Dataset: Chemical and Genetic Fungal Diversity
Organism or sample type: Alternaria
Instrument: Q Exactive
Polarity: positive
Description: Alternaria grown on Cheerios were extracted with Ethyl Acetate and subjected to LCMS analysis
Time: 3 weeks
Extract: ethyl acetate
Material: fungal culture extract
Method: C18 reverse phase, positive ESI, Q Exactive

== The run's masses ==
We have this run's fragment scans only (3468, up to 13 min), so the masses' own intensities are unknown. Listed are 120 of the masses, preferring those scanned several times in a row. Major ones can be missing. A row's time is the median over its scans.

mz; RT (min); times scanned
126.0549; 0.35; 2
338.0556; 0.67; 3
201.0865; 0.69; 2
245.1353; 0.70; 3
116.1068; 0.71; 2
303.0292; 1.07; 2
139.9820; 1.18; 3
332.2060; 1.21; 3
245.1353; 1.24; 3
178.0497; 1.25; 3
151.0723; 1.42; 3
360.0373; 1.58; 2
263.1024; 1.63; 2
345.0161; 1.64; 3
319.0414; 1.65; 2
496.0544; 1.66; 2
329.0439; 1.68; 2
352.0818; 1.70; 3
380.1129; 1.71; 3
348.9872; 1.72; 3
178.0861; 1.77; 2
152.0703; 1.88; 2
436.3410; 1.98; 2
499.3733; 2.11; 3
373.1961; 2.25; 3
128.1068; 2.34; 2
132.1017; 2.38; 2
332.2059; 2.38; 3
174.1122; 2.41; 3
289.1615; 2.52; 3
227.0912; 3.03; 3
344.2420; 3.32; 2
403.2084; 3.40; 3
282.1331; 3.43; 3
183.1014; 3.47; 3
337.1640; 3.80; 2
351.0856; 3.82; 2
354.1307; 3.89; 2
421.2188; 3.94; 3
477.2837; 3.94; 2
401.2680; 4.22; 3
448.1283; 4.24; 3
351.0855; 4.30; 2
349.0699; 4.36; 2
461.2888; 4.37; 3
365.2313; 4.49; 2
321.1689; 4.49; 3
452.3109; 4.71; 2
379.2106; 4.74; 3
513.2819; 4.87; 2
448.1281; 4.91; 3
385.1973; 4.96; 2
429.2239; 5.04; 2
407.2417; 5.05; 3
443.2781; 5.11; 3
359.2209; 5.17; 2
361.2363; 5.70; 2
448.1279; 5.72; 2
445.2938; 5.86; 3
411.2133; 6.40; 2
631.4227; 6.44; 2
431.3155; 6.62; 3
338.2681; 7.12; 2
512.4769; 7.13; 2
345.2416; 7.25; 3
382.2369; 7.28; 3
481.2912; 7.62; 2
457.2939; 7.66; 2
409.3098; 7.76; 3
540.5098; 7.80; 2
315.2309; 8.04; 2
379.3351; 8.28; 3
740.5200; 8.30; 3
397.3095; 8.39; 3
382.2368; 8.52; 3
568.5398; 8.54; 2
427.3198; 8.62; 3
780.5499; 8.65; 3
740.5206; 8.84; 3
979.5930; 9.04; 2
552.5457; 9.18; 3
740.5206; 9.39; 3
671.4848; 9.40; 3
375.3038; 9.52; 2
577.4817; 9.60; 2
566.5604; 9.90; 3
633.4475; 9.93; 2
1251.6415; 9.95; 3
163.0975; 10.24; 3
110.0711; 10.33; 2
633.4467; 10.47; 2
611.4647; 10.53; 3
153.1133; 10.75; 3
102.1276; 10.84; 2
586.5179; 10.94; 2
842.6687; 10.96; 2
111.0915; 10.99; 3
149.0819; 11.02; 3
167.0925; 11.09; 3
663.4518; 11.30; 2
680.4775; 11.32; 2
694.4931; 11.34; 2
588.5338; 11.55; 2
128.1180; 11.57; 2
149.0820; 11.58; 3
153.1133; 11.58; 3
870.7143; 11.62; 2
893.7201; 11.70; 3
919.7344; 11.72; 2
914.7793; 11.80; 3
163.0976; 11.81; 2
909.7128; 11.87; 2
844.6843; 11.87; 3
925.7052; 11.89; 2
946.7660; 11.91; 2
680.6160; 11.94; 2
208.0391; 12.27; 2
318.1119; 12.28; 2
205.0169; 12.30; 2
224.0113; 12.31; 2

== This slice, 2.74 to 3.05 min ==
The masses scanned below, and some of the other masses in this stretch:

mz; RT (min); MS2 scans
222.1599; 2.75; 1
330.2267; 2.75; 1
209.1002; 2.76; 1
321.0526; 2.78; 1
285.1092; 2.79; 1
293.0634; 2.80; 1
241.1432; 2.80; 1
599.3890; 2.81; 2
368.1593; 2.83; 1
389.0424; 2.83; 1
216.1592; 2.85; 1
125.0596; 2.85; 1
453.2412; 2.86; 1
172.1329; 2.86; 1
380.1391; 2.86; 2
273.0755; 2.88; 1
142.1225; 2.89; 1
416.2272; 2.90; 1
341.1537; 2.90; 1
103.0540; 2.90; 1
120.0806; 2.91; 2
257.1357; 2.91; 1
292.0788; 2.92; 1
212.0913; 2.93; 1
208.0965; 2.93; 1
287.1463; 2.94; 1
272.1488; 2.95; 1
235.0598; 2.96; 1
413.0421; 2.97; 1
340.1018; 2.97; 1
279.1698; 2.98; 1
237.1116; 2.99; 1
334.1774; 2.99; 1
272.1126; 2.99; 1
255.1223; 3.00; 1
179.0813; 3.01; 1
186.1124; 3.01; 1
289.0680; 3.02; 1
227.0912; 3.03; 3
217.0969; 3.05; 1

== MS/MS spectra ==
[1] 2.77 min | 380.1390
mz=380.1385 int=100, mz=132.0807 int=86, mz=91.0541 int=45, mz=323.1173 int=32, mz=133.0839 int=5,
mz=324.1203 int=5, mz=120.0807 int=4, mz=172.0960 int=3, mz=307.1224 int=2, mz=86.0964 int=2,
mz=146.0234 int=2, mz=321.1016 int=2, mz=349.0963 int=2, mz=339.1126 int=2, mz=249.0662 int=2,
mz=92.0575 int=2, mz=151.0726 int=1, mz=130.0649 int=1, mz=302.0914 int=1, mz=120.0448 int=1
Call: [M+H]+ of Benzomalvin B (C24H17N3O2); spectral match. CN1C(=O)c2ccccc2-n2c(nc3ccccc3c2=O)C1=Cc1ccccc1.
Peak assignments:
  380.1385 C24H18N3O2+ (precursor)
  349.0963 C23H13N2O2+
  339.1126 C22H15N2O2+
  323.1173 C22H15N2O+
  321.1016 C22H13N2O+
  307.1224 C22H15N2+
  249.0662 C15H9N2O2+
  132.0807 C9H10N+
  130.0649 C9H8N+
  120.0448 C7H6NO+
  91.0541 C7H7+ benzyl/tropylium

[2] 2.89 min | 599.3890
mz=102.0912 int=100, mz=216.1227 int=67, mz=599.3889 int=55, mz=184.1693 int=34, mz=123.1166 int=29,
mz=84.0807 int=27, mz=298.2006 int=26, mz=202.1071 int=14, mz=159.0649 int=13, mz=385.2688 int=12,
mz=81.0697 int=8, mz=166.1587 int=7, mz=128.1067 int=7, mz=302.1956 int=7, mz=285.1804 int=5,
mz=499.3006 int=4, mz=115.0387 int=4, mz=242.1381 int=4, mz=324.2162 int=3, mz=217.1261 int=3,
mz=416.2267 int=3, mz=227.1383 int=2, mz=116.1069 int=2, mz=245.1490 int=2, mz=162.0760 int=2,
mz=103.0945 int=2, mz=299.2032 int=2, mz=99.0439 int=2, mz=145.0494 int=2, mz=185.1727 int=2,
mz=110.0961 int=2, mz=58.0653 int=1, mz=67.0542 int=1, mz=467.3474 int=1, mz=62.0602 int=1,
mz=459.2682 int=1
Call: Tentative formulas, best first: C31H55N2O9+ 0.66. Under C31H55N2O9+: assigned product ions: 499.3006 C25H43N2O8+, 385.2688 C20H37N2O5+, 302.1956 C15H28NO5+, 298.2006 C16H28NO4+, 285.1804 C14H25N2O4+, 242.1381 C12H20NO4+, 216.1227 C10H18NO4+, 202.1071 C9H16NO4+, 184.1693 C11H22NO+, 166.1587 C11H20N+, 159.0649 C7H11O4+, 128.1067 C7H14NO+, 123.1166 C9H15+, 115.0387 C5H7O3+, 102.0912 C5H12NO+, 84.0807 C5H10N+, 81.0697 C6H9+. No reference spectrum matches.

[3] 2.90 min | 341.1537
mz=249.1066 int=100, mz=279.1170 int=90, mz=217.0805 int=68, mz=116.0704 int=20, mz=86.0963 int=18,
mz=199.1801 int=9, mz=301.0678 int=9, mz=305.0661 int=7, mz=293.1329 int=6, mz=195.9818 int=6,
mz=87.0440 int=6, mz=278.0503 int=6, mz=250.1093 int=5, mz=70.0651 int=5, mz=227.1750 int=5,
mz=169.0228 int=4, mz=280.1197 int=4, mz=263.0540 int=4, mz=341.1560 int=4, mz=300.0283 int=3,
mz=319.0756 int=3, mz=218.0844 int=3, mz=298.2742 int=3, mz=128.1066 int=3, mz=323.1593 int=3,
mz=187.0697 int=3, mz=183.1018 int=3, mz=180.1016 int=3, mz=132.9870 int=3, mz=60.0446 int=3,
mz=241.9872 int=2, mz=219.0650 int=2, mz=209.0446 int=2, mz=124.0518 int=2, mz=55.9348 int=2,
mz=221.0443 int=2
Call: Likely formula C11H22N6O5 ([M+Na]+, ion C11H22N6NaO5+).
Peak assignments:
  341.1560 C11H22N6NaO5+ (precursor)
  293.1329 C10H18N6NaO3+
  279.1170 C9H16N6NaO3+
  249.1066 C8H14N6NaO2+
  217.0805 C6H11N5O4+•
  116.0704 C5H10NO2+
  87.0440 C4H7O2+
  86.0963 C5H12N+
  70.0651 C4H8N+
Candidates for C11H22N6O5 [M+Na]+, with the chance of each:
  COCNc1nc(N(CO)COC)nc(N(CO)COC)n1, p=0.20
  COCN(CO)c1nc(NCO)nc(N(COC)COC)n1, p=0.17
  other, p=0.63

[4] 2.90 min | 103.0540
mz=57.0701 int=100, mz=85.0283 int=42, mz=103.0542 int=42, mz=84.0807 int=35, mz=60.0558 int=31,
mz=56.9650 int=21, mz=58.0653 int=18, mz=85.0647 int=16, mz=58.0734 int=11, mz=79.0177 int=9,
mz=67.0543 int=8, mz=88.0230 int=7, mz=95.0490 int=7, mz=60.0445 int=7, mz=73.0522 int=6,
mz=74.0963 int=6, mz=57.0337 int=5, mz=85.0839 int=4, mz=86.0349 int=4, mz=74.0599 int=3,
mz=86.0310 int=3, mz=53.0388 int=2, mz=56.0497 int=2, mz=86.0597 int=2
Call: Formula: undetermined. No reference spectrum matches.

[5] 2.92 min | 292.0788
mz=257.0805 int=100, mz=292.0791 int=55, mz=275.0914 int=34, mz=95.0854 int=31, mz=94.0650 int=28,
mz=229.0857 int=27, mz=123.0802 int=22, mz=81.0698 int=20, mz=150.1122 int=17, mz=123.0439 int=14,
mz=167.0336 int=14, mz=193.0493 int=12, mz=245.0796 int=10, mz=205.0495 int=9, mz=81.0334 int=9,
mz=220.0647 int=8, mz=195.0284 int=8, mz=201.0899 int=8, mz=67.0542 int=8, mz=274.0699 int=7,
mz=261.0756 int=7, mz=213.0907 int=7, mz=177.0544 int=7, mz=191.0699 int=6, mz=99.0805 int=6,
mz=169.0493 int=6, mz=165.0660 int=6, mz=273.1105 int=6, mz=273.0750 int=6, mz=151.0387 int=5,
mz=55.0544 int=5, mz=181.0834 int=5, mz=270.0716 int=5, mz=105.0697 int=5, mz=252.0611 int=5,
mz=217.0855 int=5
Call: Tentative composition C12H15NNaO6+. Another ion of the same compound would help confirm this.

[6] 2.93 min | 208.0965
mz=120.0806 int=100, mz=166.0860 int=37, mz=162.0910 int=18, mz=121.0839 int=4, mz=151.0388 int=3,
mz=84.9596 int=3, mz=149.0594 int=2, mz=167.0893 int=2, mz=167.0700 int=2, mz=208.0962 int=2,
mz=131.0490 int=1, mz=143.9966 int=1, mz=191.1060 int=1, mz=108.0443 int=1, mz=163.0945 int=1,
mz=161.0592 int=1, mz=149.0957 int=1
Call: Level 2: N-acetylphenylalanine | C11H13NO3 | [M+H]+ | c1ccc(CC(NC(C)=O)C(=O)O)cc1. (Carboxylic acids and derivatives).
Peak assignments:
  208.0962 C11H14NO3+ (precursor)
  166.0860 C9H12NO2+
  162.0910 C10H12NO+
  149.0594 C9H9O2+ from *C(Cc1ccccc1)C(=O)O
  131.0490 C9H7O+
  120.0806 C8H10N+ phenylalanine immonium

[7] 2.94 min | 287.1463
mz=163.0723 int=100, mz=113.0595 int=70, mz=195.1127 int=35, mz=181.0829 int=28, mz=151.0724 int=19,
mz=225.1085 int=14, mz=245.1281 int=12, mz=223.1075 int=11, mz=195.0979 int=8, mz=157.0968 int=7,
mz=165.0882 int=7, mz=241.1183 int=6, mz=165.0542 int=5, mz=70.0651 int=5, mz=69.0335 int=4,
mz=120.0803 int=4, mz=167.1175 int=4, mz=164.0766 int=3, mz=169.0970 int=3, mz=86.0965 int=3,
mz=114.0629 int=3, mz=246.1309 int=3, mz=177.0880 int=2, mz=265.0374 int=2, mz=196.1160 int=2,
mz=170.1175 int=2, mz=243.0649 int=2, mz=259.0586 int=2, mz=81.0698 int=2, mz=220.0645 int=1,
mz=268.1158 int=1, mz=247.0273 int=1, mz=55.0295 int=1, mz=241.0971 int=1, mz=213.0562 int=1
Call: By mass alone: 157.0968 C7H13N2O2+. Formula: undetermined. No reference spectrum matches.

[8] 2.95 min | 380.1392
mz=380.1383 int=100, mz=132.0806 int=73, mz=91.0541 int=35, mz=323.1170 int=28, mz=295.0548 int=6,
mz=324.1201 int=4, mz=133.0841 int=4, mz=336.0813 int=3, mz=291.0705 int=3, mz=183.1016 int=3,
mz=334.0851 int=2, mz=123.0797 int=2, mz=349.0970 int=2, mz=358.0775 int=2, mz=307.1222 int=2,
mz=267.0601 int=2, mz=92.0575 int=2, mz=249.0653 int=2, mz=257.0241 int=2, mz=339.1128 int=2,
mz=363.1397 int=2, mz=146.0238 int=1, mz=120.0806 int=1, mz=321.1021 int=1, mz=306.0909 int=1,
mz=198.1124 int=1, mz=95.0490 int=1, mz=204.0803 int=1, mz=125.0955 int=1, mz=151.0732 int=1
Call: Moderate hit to Benzomalvin B, CN1C(=O)c2ccccc2-n2c(nc3ccccc3c2=O)C1=Cc1ccccc1; C24H17N3O2 as [M+H]+. The formula is firmer than the structure. Belongs to Organoheterocyclic compounds / Pyrimidodiazepines.
Peak assignments:
  380.1383 C24H18N3O2+ (precursor)
  349.0970 C23H13N2O2+
  339.1128 C22H15N2O2+
  323.1170 C22H15N2O+
  321.1021 C22H13N2O+
  307.1222 C22H15N2+
  249.0653 C15H9N2O2+
  204.0803 C15H10N+
  132.0806 C9H10N+
  91.0541 C7H7+

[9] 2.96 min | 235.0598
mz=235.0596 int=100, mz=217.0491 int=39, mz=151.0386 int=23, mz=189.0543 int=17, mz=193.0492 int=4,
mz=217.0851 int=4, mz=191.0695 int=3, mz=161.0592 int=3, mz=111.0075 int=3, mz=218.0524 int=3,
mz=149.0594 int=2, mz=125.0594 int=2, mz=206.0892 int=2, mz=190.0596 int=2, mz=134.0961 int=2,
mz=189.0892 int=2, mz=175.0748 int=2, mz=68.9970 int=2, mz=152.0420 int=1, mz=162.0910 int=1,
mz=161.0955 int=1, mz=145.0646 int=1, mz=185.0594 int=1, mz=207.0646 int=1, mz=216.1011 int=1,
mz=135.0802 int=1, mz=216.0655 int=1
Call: Likely formula C12H10O5 ([M+H]+, ion C12H11O5+).
Peak assignments:
  235.0596 C12H11O5+ (precursor)
  217.0491 C12H9O4+
  193.0492 C10H9O4+
  191.0695 C11H11O3+
  189.0543 C11H9O3+
  161.0592 C10H9O2+
  151.0386 C8H7O3+
  149.0594 C9H9O2+
  111.0075 C5H3O3+
  68.9970 C3HO2+
Candidates for C12H10O5 [M+H]+, with the chance of each:
  6-(2,4-dihydroxy-6-methylphenyl)-4-hydroxypyran-2-one, Cc1cc(O)cc(O)c1-c1cc(O)cc(=O)o1, p=0.37
  3-acetyl-4,7-dihydroxy-5-methylchromen-2-one, CC(=O)c1c(O)c2c(C)cc(O)cc2oc1=O, p=0.12
  6-[(3,5-dihydroxyphenyl)methyl]-4-hydroxypyran-2-one, O=c1cc(O)cc(Cc2cc(O)cc(O)c2)o1, p=0.03
  other, p=0.48

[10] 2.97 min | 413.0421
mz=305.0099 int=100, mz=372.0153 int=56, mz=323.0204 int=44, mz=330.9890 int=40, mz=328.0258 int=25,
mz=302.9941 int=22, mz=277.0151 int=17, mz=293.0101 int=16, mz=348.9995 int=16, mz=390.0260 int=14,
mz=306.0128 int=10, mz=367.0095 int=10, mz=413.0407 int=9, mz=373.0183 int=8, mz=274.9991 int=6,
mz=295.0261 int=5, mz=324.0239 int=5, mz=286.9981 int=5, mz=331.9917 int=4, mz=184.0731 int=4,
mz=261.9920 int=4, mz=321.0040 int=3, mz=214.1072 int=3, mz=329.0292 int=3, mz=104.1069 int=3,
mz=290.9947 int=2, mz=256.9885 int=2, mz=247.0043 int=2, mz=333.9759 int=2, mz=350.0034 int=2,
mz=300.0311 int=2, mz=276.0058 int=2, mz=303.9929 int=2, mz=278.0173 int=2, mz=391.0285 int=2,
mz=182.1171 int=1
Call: Likely iron adduct ion: FeC18H17N2O6+.

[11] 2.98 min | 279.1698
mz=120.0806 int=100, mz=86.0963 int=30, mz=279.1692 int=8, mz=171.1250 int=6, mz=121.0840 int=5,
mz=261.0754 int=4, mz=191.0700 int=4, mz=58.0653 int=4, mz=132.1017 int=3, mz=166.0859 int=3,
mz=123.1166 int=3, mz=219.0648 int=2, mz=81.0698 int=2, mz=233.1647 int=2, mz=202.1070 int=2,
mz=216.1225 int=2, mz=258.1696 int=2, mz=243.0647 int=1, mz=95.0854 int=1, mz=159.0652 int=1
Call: [M+H]+ of C15H22N2O3; a weak lead is H-Phe-Leu-OH, CC(C)CC(NC(=O)C(N)Cc1ccccc1)C(=O)O or something close to it.
Peak assignments:
  279.1692 C15H23N2O3+ (precursor)
  191.0700 C11H11O3+
  120.0806 C8H10N+
  86.0963 C5H12N+

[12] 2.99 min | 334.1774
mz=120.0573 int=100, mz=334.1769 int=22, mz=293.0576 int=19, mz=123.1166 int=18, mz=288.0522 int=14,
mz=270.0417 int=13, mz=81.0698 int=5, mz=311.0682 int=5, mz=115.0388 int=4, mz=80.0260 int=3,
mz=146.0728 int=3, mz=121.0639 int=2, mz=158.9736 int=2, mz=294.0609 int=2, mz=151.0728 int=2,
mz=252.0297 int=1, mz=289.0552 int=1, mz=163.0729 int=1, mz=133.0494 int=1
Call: Likely formula C16H28ClNO4 ([M+H]+, ion C16H29ClNO4+).
Peak assignments:
  334.1769 C16H29ClNO4+ (precursor)
  123.1166 C9H15+
  120.0573 C5H11ClN+
  81.0698 C6H9+
Candidates for C16H28ClNO4 [M+H]+, with the chance of each:
  CC1(C)CC(OC(=O)CCCC(=O)O)CC(C)(C)N1CCCl (in silico), p=0.14
  other, p=0.86

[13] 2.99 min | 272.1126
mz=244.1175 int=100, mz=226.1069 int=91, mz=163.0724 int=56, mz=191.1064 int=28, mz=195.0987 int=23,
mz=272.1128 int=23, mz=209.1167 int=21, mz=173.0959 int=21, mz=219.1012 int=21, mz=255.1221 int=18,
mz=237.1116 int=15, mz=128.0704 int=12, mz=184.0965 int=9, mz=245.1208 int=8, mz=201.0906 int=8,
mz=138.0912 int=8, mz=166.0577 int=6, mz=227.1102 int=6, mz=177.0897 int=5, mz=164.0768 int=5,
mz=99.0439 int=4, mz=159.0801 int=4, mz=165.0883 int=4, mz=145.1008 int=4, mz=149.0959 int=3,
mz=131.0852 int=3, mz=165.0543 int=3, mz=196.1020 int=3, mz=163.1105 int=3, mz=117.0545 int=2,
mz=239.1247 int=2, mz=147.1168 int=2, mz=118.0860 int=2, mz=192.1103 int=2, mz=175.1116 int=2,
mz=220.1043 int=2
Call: Tentative composition C12H18NO6+. A better scan would help confirm this.
Peak assignments:
  272.1128 C12H18NO6+ (precursor)
  244.1175 C11H18NO5+
  226.1069 C11H16NO4+
  184.0965 C9H14NO3+
  138.0912 C8H12NO+
  128.0704 C6H10NO2+
  99.0439 C5H7O2+

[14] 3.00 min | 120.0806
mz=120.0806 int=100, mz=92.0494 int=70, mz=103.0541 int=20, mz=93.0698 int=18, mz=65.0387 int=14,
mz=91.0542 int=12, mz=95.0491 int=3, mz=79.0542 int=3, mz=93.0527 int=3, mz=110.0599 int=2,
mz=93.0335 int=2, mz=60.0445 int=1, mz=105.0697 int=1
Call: The ion is C8H10N+. May be an in-source fragment.
Peak assignments:
  120.0806 C8H10N+ (precursor)
  103.0541 C8H7+
  93.0698 C7H9+
  92.0494 C6H6N+
  91.0542 C7H7+
  65.0387 C5H5+

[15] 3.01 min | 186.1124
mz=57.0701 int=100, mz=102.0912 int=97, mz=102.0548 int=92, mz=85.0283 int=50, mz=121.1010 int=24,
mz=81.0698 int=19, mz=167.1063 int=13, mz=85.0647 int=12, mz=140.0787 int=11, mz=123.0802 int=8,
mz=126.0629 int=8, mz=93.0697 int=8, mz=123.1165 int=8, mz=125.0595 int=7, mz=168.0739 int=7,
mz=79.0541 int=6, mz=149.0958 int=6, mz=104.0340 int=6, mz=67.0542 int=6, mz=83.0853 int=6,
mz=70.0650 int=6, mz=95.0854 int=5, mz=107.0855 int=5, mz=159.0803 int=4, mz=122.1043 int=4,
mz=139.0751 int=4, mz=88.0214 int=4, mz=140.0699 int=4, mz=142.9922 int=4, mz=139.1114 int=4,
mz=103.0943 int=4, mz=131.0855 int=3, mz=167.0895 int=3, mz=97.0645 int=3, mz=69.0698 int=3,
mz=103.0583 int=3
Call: Likely formula C9H15NO3 ([M+H]+, ion C9H16NO3+).
Peak assignments:
  140.0699 C7H10NO2+
  139.0751 C8H11O2+
  125.0595 C7H9O2+
  123.0802 C8H11O+
  107.0855 C8H11+
  104.0340 C3H6NO3+
  102.0912 C5H12NO+
  102.0548 C4H8NO2+
  95.0854 C7H11+
  93.0697 C7H9+
  85.0647 C5H9O+
  85.0283 C4H5O2+
  83.0853 C6H11+
  81.0698 C6H9+
  79.0541 C6H7+
  70.0650 C4H8N+
  67.0542 C5H7+
  57.0701 C4H9+
Candidates for C9H15NO3 [M+H]+, with the chance of each:
  CC(=O)CC(=O)NC(=O)CC(C)C (in silico), p=0.07
  2-methyl-N-(3-oxobutanoyl)butanamide, CCC(C)C(=O)NC(=O)CC(C)=O, p=0.06
  N-(3-oxobutanoyl)pentanamide, CCCCC(=O)NC(=O)CC(C)=O, p=0.04
  other, p=0.83

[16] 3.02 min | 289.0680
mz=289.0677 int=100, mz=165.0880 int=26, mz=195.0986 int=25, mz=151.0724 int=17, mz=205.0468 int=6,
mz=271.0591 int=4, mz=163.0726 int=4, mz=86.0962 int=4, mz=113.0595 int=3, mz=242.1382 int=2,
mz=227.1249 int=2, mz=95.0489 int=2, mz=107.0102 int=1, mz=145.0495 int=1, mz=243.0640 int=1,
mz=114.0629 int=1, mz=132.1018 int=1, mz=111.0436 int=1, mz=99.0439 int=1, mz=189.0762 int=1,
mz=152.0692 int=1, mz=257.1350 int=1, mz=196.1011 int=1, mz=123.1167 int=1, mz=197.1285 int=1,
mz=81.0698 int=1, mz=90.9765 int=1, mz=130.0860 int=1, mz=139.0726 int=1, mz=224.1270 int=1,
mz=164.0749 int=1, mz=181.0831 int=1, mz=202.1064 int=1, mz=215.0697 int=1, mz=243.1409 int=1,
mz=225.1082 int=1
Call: By mass alone: 145.0495 C6H9O4+, 113.0595 C6H9O2+, 95.0489 C6H7O+, 86.0962 C5H12N+. Formula: undetermined. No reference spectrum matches.

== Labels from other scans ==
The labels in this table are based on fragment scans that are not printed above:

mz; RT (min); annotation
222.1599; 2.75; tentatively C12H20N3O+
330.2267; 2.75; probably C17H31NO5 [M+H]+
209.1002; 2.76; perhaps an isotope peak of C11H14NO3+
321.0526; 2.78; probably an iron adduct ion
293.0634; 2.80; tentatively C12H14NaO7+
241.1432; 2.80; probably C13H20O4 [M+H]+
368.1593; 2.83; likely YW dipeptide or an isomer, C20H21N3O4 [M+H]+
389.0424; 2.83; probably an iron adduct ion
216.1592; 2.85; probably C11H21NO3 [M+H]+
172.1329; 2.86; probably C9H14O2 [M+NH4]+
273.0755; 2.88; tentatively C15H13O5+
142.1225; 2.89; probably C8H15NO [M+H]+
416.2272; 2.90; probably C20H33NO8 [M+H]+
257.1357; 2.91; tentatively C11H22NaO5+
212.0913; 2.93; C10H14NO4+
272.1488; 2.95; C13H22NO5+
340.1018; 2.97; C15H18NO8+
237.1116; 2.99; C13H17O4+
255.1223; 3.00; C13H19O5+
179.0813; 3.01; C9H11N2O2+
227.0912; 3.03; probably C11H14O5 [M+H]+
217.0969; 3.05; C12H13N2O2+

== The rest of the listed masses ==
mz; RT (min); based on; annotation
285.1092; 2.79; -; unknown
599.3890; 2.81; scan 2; unknown
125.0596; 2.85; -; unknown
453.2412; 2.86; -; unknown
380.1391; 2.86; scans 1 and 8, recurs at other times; putatively Benzomalvin B, C24H17N3O2 [M+H]+ (perhaps background, or a peak's tail)
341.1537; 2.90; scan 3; probably C11H22N6O5 [M+Na]+
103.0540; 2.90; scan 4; unknown
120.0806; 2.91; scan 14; C8H10N+
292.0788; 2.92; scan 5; tentatively C12H15NNaO6+
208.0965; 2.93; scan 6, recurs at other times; putatively N-acetylphenylalanine, C11H13NO3 [M+H]+ (perhaps background, or a peak's tail)
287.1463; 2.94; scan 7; unknown
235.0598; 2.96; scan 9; probably C12H10O5 [M+H]+
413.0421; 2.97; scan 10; probably an iron adduct ion
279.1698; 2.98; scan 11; tentatively H-Phe-Leu-OH or an isomer, C15H22N2O3 [M+H]+
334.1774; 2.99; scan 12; probably C16H28ClNO4 [M+H]+
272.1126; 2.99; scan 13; tentatively C12H18NO6+
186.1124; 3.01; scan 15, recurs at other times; probably C9H15NO3 [M+H]+ (perhaps background, or a peak's tail)
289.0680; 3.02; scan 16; unknown